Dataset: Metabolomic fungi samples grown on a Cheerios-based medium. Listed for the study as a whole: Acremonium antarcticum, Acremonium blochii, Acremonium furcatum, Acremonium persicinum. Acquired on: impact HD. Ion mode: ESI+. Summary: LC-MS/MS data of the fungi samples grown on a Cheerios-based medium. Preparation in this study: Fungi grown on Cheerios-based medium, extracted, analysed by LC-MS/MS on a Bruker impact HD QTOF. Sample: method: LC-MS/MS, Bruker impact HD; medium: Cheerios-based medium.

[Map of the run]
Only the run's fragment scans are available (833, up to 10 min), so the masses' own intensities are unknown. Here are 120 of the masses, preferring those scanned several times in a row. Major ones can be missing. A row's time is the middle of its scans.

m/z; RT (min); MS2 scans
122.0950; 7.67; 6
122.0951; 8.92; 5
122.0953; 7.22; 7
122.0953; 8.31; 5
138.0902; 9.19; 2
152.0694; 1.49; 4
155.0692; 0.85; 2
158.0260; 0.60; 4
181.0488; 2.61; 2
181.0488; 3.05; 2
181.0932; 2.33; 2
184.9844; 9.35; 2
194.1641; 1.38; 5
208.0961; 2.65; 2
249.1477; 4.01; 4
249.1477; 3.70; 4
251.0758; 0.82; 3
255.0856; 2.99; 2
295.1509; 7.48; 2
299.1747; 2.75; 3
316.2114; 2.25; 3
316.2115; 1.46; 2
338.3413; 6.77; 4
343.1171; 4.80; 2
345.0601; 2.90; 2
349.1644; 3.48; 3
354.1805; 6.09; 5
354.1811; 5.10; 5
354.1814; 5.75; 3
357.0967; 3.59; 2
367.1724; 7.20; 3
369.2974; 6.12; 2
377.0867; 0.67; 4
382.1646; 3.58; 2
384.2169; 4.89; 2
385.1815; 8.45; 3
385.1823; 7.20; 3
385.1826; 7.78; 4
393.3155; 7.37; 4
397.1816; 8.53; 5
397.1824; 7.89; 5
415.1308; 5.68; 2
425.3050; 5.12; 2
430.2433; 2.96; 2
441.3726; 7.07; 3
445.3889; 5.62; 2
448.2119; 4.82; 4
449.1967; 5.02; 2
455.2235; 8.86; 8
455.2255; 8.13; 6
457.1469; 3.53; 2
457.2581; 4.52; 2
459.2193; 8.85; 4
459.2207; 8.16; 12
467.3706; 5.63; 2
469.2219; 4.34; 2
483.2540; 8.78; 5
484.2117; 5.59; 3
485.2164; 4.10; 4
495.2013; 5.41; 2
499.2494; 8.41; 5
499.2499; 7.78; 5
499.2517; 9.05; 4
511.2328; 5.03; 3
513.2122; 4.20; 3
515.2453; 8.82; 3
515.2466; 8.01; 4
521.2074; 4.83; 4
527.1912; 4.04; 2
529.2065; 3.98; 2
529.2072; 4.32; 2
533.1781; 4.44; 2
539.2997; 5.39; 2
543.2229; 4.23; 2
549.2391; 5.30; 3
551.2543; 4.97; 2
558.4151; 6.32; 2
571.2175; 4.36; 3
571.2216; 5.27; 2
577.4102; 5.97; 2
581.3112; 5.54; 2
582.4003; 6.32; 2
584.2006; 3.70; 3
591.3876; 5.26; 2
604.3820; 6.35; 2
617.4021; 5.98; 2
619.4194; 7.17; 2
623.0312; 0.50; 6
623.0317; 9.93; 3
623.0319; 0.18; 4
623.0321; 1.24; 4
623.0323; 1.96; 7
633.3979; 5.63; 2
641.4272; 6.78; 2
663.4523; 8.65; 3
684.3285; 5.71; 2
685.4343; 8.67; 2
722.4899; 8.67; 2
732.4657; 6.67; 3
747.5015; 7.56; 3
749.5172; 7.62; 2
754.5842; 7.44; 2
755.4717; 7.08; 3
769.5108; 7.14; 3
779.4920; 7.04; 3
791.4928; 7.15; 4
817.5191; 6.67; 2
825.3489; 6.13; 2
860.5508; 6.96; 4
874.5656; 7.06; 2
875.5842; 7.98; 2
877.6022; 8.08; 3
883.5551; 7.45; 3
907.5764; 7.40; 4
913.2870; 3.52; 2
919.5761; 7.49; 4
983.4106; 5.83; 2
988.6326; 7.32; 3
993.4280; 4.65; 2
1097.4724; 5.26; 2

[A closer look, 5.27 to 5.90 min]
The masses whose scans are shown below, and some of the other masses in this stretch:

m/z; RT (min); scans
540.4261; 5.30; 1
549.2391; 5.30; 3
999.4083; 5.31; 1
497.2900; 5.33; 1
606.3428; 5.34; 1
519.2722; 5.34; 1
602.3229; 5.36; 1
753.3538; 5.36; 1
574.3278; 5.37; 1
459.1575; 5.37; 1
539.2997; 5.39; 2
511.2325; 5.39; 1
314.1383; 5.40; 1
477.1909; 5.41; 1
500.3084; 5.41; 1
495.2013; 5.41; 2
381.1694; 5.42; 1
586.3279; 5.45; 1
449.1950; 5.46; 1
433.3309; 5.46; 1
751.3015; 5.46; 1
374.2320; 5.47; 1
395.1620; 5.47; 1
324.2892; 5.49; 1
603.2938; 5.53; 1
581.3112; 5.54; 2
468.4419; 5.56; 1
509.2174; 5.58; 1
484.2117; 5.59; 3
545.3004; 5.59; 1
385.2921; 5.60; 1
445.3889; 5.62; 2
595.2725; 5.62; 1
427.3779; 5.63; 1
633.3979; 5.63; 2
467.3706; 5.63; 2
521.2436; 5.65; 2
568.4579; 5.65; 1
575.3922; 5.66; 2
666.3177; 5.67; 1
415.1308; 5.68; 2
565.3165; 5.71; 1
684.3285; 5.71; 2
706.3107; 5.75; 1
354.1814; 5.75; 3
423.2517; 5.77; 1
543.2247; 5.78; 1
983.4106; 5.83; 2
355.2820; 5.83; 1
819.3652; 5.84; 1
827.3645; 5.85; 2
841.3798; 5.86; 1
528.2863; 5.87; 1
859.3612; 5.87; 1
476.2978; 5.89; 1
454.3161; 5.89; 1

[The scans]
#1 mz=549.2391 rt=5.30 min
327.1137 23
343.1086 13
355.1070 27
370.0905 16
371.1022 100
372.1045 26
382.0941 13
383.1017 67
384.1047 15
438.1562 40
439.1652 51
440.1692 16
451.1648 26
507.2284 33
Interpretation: Candidate ion formulas, none certain: C22H37N4O12+, score 0.11.

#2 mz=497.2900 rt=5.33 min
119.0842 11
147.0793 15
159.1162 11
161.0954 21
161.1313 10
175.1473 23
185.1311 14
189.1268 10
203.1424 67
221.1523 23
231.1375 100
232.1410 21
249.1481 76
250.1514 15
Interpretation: Composition C30H41O6+; not identified further.
Annotated peaks:
- m/z 231.1375 C15H19O2+
- m/z 221.1523 C14H21O2+
- m/z 203.1424 C14H19O+
- m/z 189.1268 C13H17O+
- m/z 185.1311 C14H17+
- m/z 175.1473 C13H19+
- m/z 161.1313 C12H17+
- m/z 161.0954 C11H13O+
- m/z 159.1162 C12H15+
- m/z 147.0793 C10H11O+
- m/z 119.0842 C9H11+

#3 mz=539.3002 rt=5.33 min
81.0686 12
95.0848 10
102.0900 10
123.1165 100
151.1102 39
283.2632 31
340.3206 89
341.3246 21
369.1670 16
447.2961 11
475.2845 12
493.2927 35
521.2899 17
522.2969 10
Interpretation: Best ion formula, uncertain: C32H43O7+. This scan alone may not settle the call.
Annotated peaks:
- m/z 493.2927 C31H41O5+ loss of CH2O2
- m/z 369.1670 C22H25O5+
- m/z 151.1102 C10H15O+
- m/z 123.1165 C9H15+
- m/z 95.0848 C7H11+
- m/z 81.0686 C6H9+

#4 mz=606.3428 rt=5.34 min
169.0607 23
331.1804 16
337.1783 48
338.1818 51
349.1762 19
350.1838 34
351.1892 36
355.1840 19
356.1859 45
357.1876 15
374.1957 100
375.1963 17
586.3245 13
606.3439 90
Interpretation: Unassigned.

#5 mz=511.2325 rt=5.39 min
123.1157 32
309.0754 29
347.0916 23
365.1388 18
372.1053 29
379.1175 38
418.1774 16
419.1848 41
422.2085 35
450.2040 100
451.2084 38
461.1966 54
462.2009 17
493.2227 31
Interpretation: Candidate ion formulas, none certain: C27H32FN4O5+, score 0.23. Fragments with one fitting formula: 123.1157 C9H15+.

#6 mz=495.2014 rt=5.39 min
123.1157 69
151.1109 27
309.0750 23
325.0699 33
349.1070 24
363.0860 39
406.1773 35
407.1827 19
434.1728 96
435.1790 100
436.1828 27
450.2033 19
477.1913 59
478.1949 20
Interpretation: Candidate ion formulas, none certain: C16H35N2O15+, score 0.11. Mass differences fit C2H4O2 to 435.1790. Fragments with one fitting formula: 151.1109 C10H15O+, 123.1157 C9H15+.

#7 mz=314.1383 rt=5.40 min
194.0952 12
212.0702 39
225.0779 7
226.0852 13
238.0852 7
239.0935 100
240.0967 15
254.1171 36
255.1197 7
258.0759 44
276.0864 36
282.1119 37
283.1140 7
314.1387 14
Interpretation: Mass differences fit CH4O to 282.1119, C2H4O2 to 254.1171.

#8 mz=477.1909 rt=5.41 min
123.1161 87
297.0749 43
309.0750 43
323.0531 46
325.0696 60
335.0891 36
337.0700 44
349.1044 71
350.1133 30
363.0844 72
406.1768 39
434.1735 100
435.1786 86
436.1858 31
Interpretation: Mass differences fit C2H2O to 435.1786. Fragments with one fitting formula: 123.1161 C9H15+.

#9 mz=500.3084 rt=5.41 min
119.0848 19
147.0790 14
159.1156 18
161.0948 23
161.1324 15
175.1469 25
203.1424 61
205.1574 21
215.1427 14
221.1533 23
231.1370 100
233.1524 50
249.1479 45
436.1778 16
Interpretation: Fragments with one fitting formula: 159.1156 C12H15+, 119.0848 C9H11+.

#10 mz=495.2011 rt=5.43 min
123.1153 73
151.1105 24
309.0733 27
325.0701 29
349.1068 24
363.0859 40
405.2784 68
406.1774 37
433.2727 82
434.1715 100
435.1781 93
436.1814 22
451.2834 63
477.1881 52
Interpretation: Mass differences fit H2O to 477.1881, C2H4O2 to 435.1781. Fragments with one fitting formula: 123.1153 C9H15+.

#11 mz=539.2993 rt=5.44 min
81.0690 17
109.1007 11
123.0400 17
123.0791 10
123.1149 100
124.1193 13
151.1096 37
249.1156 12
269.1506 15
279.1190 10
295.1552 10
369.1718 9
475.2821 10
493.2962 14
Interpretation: Best ion formula, uncertain: C32H43O7+.
Annotated peaks:
- m/z 475.2821 C31H39O4+ loss of CH2O2 + H2O
- m/z 279.1190 C15H19O5+
- m/z 269.1506 C18H21O2+
- m/z 151.1096 C10H15O+
- m/z 123.1149 C9H15+
- m/z 123.0791 C8H11O+
- m/z 109.1007 C8H13+
- m/z 81.0690 C6H9+

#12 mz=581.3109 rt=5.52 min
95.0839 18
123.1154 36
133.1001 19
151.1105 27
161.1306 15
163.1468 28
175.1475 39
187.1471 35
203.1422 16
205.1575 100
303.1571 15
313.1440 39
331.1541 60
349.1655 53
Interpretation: Candidate ion formulas, none certain: C31H49O8S+, score 0.10. Fragments with one fitting formula: 163.1468 C12H19+, 161.1306 C12H17+, 133.1001 C10H13+, 123.1154 C9H15+, 95.0839 C7H11+.

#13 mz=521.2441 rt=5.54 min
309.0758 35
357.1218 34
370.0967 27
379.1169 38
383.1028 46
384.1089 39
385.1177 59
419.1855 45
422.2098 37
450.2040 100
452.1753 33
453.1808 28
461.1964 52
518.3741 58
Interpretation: Mass differences fit C5H8 to 453.1808.

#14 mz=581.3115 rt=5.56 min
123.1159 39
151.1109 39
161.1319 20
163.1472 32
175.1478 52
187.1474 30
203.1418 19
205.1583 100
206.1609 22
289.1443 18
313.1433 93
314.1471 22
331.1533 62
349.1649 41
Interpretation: Fragments with one fitting formula: 163.1472 C12H19+, 161.1319 C12H17+, 151.1109 C10H15O+, 123.1159 C9H15+.

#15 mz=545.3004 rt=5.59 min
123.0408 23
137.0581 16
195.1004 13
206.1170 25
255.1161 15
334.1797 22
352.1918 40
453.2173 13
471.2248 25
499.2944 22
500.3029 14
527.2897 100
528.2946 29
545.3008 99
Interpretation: Mass differences fit CH2O2 to 499.2944.

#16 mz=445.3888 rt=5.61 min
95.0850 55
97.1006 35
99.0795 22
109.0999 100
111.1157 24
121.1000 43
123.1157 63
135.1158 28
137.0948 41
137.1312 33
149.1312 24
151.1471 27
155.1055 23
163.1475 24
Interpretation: Ion C26H53O5+, likely [M+H]+ of C26H52O5; structure open.
Annotated peaks:
- m/z 163.1475 C12H19+
- m/z 155.1055 C9H15O2+
- m/z 151.1471 C11H19+
- m/z 149.1312 C11H17+
- m/z 137.1312 C10H17+
- m/z 137.0948 C9H13O+
- m/z 135.1158 C10H15+
- m/z 123.1157 C9H15+
- m/z 121.1000 C9H13+
- m/z 111.1157 C8H15+
- m/z 109.0999 C8H13+
- m/z 99.0795 C6H11O+
- m/z 97.1006 C7H13+
- m/z 95.0850 C7H11+

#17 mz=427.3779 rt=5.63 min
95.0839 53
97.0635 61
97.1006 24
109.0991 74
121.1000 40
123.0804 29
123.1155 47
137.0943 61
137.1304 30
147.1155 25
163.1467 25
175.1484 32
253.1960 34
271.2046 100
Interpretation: Best ion formula, uncertain: C26H51O4+. Another ion of the same compound would help confirm this.

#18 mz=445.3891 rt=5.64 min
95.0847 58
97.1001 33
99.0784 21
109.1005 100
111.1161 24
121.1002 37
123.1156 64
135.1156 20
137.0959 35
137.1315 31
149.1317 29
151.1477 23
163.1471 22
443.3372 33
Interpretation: Ion C26H53O5+, likely [M+H]+ of C26H52O5; structure open.
Annotated peaks:
- m/z 163.1471 C12H19+
- m/z 151.1477 C11H19+
- m/z 149.1317 C11H17+
- m/z 137.1315 C10H17+
- m/z 137.0959 C9H13O+
- m/z 135.1156 C10H15+
- m/z 123.1156 C9H15+
- m/z 121.1002 C9H13+
- m/z 111.1161 C8H15+
- m/z 109.1005 C8H13+
- m/z 97.1001 C7H13+
- m/z 95.0847 C7H11+

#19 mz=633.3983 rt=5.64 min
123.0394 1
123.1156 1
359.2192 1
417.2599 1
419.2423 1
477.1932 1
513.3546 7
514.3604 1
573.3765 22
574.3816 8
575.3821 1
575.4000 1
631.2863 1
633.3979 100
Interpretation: Mass differences fit C2H4O2 to 573.3765. Fragments with one fitting formula: 123.1156 C9H15+.

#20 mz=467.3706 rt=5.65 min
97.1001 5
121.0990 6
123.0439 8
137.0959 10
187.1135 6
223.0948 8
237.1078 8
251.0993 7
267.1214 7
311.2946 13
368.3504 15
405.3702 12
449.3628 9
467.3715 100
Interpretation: Elutes with scan 16, and the two masses fit one molecule, C26H52O5, as [M+H]+ there and [M+Na]+ here. Without that clue: Fragments with one fitting formula: 137.0959 C9H13O+, 123.0439 C7H7O2+, 97.1001 C7H13+.

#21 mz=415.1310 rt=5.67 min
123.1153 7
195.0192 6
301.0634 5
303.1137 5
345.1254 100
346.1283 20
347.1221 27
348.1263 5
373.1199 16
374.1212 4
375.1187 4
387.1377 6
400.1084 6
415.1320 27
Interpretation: Best ion formula, uncertain: C23H24ClO5+. This scan alone may not settle the call.

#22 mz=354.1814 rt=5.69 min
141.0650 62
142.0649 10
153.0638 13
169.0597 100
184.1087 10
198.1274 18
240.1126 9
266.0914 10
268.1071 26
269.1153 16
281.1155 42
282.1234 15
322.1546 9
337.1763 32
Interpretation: Probably not a sample metabolite as such: calcium adduct ion, CaC16H30N2O4+.

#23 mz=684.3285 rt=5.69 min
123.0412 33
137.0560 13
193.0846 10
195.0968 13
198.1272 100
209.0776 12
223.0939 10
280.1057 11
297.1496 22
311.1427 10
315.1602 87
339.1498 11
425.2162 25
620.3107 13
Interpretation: Ion C37H43FN7O5+; neutral C37H42FN7O5, RDBE 20; structure open.
Annotated peaks:
- m/z 620.3107 C36H39FN7O2+ loss of CH2O2 + H2O
- m/z 339.1498 C25H20F+
- m/z 297.1496 C17H18FN4+

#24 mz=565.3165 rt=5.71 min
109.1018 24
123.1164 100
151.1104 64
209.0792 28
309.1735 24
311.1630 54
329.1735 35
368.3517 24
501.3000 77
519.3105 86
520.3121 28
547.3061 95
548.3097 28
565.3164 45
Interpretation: Mass differences fit CH2O2 to 519.3105, CH2O2 + H2O to 501.3000. Fragments with one fitting formula: 123.1164 C9H15+.

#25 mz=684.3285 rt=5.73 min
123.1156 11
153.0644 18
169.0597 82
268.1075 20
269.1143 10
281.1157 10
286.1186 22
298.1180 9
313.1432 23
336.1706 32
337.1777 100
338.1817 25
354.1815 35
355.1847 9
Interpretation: Fragments with one fitting formula: 123.1156 C9H15+.

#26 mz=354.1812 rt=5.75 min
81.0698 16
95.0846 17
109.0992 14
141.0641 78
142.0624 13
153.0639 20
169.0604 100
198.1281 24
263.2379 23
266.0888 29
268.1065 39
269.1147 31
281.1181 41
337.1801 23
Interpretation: Probably not a sample metabolite as such: calcium adduct ion, CaC16H30N2O4+.

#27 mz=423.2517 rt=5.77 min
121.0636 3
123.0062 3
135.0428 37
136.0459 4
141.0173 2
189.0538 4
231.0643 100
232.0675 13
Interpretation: Best ion formula, uncertain: C27H35O4+.
Chance of each structure for C27H34O4 [M+H]+:
- Arisugacin Q, COc1ccc(-c2cc(O)c(CC=C(C)CCC=C(C)CCC=C(C)C)c(=O)o2)cc1, p=33%
- not listed, p=67%
Annotated peaks:
- m/z 231.0643 C13H11O4+
- m/z 189.0538 C11H9O3+
- m/z 135.0428 C8H7O2+

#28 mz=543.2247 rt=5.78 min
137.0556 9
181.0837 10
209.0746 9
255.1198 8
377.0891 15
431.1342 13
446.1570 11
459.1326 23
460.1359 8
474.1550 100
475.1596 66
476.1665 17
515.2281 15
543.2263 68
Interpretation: Mass differences fit CO to 515.2281, C5H8 to 475.1596.

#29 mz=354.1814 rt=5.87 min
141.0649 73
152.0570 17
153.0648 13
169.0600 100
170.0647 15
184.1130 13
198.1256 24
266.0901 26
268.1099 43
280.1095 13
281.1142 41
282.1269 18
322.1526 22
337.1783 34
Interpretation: Probably not a sample metabolite as such: calcium adduct ion, CaC16H30N2O4+.

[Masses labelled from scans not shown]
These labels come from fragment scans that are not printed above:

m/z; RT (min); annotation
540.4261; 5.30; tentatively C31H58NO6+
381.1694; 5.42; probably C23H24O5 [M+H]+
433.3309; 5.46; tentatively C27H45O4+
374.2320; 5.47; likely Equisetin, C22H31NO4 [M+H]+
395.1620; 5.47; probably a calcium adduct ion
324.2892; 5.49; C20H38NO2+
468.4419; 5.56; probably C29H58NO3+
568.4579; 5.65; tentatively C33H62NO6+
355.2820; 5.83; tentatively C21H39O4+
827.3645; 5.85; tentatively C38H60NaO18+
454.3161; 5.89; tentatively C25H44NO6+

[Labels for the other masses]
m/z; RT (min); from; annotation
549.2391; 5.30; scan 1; no label
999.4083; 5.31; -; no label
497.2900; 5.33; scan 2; C30H41O6+
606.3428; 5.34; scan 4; no label
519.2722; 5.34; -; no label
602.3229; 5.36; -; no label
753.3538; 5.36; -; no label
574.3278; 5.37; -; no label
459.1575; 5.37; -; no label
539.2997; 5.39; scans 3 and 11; tentatively C32H43O7+
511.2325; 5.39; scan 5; no label
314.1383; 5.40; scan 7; no label
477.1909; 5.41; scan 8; no label
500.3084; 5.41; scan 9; no label
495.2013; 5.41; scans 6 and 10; no label
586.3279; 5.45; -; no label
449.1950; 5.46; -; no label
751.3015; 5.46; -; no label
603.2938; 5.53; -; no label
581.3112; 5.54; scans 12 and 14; no label
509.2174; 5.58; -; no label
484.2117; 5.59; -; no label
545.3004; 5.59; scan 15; no label
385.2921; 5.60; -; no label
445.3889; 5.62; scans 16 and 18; probably C26H52O5 [M+H]+
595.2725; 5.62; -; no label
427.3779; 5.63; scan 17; tentatively C26H51O4+
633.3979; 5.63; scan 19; no label
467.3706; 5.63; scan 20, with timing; probably [M+Na]+ of the molecule that gives 445.3889 (C26H52O5)
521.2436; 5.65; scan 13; no label
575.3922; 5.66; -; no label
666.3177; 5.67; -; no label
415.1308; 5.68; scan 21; tentatively C23H24ClO5+
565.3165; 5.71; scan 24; no label
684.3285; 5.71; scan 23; C37H43FN7O5+
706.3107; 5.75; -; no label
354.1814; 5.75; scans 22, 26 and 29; probably a calcium adduct ion
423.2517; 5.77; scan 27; tentatively C27H35O4+
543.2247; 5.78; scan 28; no label
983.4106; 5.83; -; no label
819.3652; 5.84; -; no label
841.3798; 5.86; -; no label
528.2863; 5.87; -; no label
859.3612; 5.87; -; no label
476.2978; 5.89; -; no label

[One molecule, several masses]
- At 5.62 min, 2 masses probably come from one molecule, C26H52O5: 445.3889 [M+H]+ and 467.3706 [M+Na]+.